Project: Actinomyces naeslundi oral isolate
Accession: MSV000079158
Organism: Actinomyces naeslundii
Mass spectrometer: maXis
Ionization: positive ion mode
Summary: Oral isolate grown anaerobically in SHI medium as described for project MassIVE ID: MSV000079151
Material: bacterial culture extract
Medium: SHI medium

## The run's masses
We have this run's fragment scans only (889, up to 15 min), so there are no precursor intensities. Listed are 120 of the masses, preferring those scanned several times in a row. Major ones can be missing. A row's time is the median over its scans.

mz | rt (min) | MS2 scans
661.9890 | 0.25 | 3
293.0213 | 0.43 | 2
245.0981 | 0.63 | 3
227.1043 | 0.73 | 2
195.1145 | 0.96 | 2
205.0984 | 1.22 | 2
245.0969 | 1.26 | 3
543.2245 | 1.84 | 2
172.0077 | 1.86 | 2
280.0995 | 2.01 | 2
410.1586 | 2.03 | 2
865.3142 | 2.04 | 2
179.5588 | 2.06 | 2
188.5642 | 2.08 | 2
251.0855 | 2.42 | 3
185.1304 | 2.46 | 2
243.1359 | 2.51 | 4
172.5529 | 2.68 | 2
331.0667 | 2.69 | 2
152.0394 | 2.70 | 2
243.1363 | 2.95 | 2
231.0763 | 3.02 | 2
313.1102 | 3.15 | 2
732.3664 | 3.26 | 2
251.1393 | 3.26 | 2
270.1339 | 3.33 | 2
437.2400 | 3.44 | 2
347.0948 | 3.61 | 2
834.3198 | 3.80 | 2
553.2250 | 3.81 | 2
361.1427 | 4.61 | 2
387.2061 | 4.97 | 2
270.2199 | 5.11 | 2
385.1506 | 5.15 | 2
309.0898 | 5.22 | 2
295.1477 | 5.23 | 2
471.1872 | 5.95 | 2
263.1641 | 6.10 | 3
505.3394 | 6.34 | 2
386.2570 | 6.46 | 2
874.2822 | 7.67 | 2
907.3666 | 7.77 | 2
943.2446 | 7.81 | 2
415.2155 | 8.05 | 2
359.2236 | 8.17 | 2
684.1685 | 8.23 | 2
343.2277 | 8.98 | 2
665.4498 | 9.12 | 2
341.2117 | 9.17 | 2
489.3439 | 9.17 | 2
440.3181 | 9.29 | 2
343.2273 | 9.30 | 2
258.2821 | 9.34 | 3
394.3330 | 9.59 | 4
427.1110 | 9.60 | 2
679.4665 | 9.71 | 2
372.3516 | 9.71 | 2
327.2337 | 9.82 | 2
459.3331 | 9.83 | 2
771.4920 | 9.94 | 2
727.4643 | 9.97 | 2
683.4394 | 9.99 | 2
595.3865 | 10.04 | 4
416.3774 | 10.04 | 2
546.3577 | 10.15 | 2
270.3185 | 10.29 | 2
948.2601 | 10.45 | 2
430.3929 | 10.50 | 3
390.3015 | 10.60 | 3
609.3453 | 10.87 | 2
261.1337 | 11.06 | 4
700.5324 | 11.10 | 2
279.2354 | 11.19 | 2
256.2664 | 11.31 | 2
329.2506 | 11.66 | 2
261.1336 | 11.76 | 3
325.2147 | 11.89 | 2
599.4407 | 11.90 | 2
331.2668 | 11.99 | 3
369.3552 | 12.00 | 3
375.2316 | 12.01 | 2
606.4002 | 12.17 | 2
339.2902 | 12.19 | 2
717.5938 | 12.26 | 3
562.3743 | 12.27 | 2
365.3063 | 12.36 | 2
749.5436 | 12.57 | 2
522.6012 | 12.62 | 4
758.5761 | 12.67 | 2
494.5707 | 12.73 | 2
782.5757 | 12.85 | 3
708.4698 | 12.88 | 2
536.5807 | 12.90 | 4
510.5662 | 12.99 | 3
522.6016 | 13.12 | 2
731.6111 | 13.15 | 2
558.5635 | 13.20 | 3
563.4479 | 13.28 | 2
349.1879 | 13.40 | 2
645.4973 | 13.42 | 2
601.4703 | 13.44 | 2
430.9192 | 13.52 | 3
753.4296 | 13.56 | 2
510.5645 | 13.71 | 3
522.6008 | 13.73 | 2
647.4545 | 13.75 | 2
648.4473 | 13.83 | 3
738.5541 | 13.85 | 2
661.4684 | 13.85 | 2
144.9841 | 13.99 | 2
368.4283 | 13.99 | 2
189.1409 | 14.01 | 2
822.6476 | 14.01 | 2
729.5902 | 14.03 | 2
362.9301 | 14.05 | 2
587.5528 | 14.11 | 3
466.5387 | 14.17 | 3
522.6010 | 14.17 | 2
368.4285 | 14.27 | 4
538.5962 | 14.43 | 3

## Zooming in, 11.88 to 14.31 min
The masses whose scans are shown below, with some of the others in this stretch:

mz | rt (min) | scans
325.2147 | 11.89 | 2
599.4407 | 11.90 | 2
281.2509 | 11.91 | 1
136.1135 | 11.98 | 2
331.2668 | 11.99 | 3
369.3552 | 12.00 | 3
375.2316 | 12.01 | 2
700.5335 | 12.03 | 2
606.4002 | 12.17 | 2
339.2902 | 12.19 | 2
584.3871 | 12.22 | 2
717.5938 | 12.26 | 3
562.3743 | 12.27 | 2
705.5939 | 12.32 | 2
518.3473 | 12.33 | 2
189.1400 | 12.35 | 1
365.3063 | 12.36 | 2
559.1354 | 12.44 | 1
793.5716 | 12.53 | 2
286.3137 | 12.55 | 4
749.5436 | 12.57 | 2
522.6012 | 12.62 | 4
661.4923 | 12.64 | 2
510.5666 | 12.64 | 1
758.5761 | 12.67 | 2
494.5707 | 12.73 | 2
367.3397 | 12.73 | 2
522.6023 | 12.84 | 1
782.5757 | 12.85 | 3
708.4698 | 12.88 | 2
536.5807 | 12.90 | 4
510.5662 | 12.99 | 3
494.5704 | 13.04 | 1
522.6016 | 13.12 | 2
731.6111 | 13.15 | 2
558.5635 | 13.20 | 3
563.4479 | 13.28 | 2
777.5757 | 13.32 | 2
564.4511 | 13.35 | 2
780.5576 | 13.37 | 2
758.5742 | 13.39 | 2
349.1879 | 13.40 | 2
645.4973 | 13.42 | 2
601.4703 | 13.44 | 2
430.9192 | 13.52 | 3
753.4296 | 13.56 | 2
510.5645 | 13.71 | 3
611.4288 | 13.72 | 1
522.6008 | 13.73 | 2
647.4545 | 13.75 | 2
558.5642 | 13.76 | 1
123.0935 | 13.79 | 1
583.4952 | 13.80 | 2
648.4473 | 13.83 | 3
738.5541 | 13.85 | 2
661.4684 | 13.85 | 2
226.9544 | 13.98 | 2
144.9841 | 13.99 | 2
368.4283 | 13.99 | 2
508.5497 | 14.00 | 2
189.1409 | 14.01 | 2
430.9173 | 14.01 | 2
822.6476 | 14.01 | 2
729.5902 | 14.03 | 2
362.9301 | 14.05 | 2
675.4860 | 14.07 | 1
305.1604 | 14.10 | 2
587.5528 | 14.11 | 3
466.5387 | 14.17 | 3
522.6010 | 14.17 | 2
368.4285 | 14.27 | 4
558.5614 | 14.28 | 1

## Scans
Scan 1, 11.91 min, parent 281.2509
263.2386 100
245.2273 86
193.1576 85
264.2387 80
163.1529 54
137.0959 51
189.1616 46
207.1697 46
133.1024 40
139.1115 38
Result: Best ion formula, uncertain: C18H33O2+.

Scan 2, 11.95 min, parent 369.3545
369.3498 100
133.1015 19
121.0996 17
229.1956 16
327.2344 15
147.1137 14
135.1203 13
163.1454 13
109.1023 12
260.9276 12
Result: Best ion formula, uncertain: C27H45+.

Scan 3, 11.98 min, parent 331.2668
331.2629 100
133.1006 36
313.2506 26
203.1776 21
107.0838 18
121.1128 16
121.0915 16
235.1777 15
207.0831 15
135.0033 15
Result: Best ion formula, uncertain: C22H35O2+. This scan alone may not settle the call. Some main peaks are unassigned, so the spectrum may be mixed.

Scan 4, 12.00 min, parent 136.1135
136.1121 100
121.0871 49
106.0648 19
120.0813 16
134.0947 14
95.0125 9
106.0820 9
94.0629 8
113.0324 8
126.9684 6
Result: Ion formula C9H14N+; adduct and structure open.

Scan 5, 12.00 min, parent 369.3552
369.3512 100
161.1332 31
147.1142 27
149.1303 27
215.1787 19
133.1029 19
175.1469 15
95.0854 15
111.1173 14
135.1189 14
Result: Best ion formula, uncertain: C27H45+.

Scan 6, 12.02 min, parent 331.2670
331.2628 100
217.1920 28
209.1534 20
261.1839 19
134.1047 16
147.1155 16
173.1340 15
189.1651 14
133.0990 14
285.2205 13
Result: Best ion formula, uncertain: C22H35O2+. This scan alone may not settle the call.

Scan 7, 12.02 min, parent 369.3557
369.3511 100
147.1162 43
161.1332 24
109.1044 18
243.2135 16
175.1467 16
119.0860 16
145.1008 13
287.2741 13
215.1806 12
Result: Best ion formula, uncertain: C27H45+. This scan alone may not settle the call.

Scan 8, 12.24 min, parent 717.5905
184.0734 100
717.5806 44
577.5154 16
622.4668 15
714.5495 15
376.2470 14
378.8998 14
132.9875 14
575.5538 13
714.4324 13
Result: Likely the lipid SM 35:1;O2 (C40H81N2O6P, [M+H]+).

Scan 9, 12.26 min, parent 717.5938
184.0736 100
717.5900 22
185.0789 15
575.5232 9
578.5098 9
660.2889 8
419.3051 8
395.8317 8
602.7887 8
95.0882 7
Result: Best ion formula, uncertain: C40H82N2O6P+.

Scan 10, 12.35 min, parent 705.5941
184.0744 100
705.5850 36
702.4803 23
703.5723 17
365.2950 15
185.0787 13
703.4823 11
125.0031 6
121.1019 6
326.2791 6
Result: Likely the lipid SM 34:0;O2 (C39H81N2O6P, [M+H]+).

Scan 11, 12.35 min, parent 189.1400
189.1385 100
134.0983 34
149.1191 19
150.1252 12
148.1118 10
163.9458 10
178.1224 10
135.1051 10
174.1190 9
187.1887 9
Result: Best ion formula, uncertain: C12H17N2+. This spectrum alone may not be enough to confirm it.

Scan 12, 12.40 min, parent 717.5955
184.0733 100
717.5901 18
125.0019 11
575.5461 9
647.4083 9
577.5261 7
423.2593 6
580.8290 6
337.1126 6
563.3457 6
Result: Likely the lipid SM 35:1;O2 (C40H81N2O6P, [M+H]+).
Fragment ions: 717.5901 C40H82N2O6P+ precursor | 577.5261 C36H69N2O3+ | 575.5461 C37H71N2O2+ | 423.2593 C19H40N2O6P+ | 184.0733 C5H15NO4P+

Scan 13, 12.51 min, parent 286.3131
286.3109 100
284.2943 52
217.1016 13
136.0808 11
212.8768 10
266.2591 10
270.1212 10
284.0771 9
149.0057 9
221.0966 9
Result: Ion formula C18H40NO+; adduct and structure open. This scan alone may not settle the call.

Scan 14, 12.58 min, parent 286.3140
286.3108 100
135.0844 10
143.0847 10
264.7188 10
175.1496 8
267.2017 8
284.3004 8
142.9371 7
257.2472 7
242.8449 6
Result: Ion formula C18H40NO+; adduct and structure open. This scan alone may not settle the call.

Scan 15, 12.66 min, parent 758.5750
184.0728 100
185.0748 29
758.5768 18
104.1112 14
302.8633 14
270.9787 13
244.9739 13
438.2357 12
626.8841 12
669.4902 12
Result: Best ion formula, uncertain: C42H81NO8P+.

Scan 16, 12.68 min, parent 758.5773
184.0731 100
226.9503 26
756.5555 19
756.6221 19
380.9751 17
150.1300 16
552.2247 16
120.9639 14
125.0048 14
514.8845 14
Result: Best ion formula, uncertain: C42H81NO8P+. This spectrum alone may not be enough to confirm it.

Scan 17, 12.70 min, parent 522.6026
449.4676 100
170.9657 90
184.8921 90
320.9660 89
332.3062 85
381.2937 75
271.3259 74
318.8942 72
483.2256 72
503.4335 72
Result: Best ion formula, uncertain: C36H76N+. This scan alone may not settle the call.

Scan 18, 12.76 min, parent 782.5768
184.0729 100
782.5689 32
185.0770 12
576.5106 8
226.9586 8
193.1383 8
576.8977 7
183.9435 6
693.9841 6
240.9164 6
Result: Likely the lipid PC 36:4 (C44H80NO8P, [M+H]+).
Fragment ions: 782.5689 C44H81NO8P+ precursor | 576.5106 C33H71NO4P+ | 184.0729 C5H15NO4P+

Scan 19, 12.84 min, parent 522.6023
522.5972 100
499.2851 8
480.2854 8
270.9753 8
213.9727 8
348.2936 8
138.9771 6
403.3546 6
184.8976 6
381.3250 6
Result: Best ion formula, uncertain: C36H76N+. This scan alone may not settle the call.

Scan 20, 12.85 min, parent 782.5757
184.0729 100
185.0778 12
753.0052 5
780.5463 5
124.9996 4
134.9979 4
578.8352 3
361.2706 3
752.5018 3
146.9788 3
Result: Likely the lipid PC 36:4 (C44H80NO8P, [M+H]+).
Fragment ions: 184.0729 C5H15NO4P+ | 124.9996 C2H6O4P+

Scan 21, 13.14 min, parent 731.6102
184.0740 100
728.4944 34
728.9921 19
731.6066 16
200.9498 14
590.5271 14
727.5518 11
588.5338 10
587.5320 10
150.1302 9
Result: Best ion formula, uncertain: C41H84N2O6P+.
Fragment ions: 731.6066 C41H84N2O6P+ precursor | 590.5271 C34H73NO4P+ (loss of C7H11NO2) | 588.5338 C38H70NO3+

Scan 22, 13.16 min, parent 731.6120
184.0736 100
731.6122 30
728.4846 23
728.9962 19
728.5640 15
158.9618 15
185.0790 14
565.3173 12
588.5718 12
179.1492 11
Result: Best ion formula, uncertain: C41H84N2O6P+.

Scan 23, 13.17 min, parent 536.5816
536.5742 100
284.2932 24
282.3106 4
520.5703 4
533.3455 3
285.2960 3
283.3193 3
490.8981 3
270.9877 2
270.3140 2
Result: Best ion formula, uncertain: C36H74NO+.
Fragment ions: 536.5742 C36H74NO+ precursor | 284.2932 C18H38NO+ | 270.3140 C18H40N+
Candidates for C36H73NO [M+H]+, with the chance of each: N-octadecyloctadecanamide, CCCCCCCCCCCCCCCCCCNC(=O)CCCCCCCCCCCCCCCCC (0.38) | 16-methyl-N-(16-methylheptadecyl)heptadecanamide, CC(C)CCCCCCCCCCCCCCCNC(=O)CCCCCCCCCCCCCCC(C)C (0.03) | other (0.59)

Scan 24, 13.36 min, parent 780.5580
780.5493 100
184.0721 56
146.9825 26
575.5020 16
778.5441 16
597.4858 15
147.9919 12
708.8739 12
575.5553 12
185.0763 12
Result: Best ion formula, uncertain: C42H80NNaO8P+. Another ion of the same compound would help confirm this.

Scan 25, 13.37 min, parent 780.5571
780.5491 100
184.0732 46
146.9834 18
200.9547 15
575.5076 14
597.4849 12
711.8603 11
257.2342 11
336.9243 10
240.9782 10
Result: Best ion formula, uncertain: C42H80NNaO8P+. Another ion of the same compound would help confirm this.

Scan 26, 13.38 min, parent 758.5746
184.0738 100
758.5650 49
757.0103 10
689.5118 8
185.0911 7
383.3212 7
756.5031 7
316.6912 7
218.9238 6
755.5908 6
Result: Best ion formula, uncertain: C42H81NO8P+.

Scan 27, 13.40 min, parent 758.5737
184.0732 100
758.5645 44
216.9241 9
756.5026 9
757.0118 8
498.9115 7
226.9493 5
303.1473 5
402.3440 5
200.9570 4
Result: Likely formula C42H80NO8P ([M+H]+, ion C42H81NO8P+).
Fragment ions: 758.5645 C42H81NO8P+ precursor | 184.0732 C5H15NO4P+

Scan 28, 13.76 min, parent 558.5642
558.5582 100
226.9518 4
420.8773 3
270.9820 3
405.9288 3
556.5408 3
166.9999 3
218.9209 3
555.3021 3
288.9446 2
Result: Reads as inorganic or metal-containing ion.

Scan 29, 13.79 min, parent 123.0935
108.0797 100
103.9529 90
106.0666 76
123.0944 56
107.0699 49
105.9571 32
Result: Best ion formula, uncertain: C7H11N2+. This scan alone may not settle the call.

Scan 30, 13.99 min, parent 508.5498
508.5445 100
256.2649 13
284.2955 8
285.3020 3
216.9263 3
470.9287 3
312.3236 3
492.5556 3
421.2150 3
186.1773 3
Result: Best ion formula, uncertain: C34H70NO+. This scan alone may not settle the call.

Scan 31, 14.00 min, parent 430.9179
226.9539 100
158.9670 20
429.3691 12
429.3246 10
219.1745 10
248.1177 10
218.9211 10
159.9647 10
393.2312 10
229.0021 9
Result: Reads as salt cluster ion. This scan alone may not settle the call.

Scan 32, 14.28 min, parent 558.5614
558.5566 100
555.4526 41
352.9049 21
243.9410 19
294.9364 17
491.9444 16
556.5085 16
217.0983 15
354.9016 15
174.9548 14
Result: Reads as inorganic or metal-containing ion.

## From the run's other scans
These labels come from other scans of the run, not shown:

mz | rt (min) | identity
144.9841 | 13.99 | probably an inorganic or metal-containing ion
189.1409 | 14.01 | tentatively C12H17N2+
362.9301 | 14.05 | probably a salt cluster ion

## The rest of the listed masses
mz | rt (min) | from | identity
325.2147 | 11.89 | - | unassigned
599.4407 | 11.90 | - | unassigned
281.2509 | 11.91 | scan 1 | tentatively C18H33O2+
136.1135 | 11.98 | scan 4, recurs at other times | probably C9H14N+ (perhaps background, or a peak's tail)
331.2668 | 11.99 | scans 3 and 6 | tentatively C22H35O2+ (the spectrum may be mixed)
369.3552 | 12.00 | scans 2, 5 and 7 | tentatively C27H45+
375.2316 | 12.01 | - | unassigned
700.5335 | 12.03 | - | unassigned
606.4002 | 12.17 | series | probably an ethoxylated polymer, in a series with steps of C2H4O
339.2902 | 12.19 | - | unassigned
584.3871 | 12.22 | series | probably an ethoxylated polymer, in a series with steps of C2H4O
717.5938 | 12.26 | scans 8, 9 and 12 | likely SM 35:1;O2, C40H81N2O6P [M+H]+
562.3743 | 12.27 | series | probably an ethoxylated polymer, in a series with steps of C2H4O
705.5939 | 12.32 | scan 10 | likely SM 34:0;O2, C39H81N2O6P [M+H]+
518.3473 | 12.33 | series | probably an ethoxylated polymer, in a series with steps of C2H4O
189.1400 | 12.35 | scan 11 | tentatively C12H17N2+
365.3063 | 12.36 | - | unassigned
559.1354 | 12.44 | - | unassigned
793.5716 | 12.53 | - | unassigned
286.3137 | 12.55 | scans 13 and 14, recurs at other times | probably C18H40NO+ (perhaps background, or a peak's tail)
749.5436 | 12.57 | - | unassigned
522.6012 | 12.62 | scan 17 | tentatively C36H76N+
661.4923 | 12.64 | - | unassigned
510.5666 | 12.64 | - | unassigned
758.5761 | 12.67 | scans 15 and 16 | tentatively C42H81NO8P+
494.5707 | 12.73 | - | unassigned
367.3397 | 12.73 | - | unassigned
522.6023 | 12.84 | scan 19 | tentatively C36H76N+
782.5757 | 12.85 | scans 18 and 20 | likely PC 36:4, C44H80NO8P [M+H]+
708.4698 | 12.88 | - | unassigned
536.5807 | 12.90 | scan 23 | tentatively C36H74NO+
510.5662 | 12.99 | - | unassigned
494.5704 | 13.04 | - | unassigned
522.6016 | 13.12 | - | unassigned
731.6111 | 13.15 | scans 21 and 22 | tentatively C41H84N2O6P+
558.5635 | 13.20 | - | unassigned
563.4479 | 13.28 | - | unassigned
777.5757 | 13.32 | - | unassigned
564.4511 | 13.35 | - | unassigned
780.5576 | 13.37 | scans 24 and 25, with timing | probably [M+Na]+ of the molecule that gives 758.5742 (C42H80NO8P)
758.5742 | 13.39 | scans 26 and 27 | probably C42H80NO8P [M+H]+
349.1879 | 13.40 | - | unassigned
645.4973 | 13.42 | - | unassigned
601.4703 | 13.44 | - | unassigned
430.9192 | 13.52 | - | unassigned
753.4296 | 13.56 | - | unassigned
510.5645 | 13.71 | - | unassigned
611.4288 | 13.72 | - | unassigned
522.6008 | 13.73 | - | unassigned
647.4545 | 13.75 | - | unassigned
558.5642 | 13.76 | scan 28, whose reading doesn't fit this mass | unassigned
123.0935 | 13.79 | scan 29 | tentatively C7H11N2+
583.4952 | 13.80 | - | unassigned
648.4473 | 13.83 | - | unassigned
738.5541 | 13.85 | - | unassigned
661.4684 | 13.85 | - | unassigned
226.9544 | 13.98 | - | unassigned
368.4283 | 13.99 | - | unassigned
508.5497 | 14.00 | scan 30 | tentatively C34H70NO+
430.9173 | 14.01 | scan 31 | probably a salt cluster ion
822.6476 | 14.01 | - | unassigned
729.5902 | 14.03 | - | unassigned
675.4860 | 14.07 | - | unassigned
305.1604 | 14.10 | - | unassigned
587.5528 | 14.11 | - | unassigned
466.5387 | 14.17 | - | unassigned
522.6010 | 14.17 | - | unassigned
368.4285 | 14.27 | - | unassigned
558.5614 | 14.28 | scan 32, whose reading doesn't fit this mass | unassigned

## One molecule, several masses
- At 13.39 min, 2 masses probably come from one molecule, C42H80NO8P: 758.5742 [M+H]+ and 780.5576 [M+Na]+.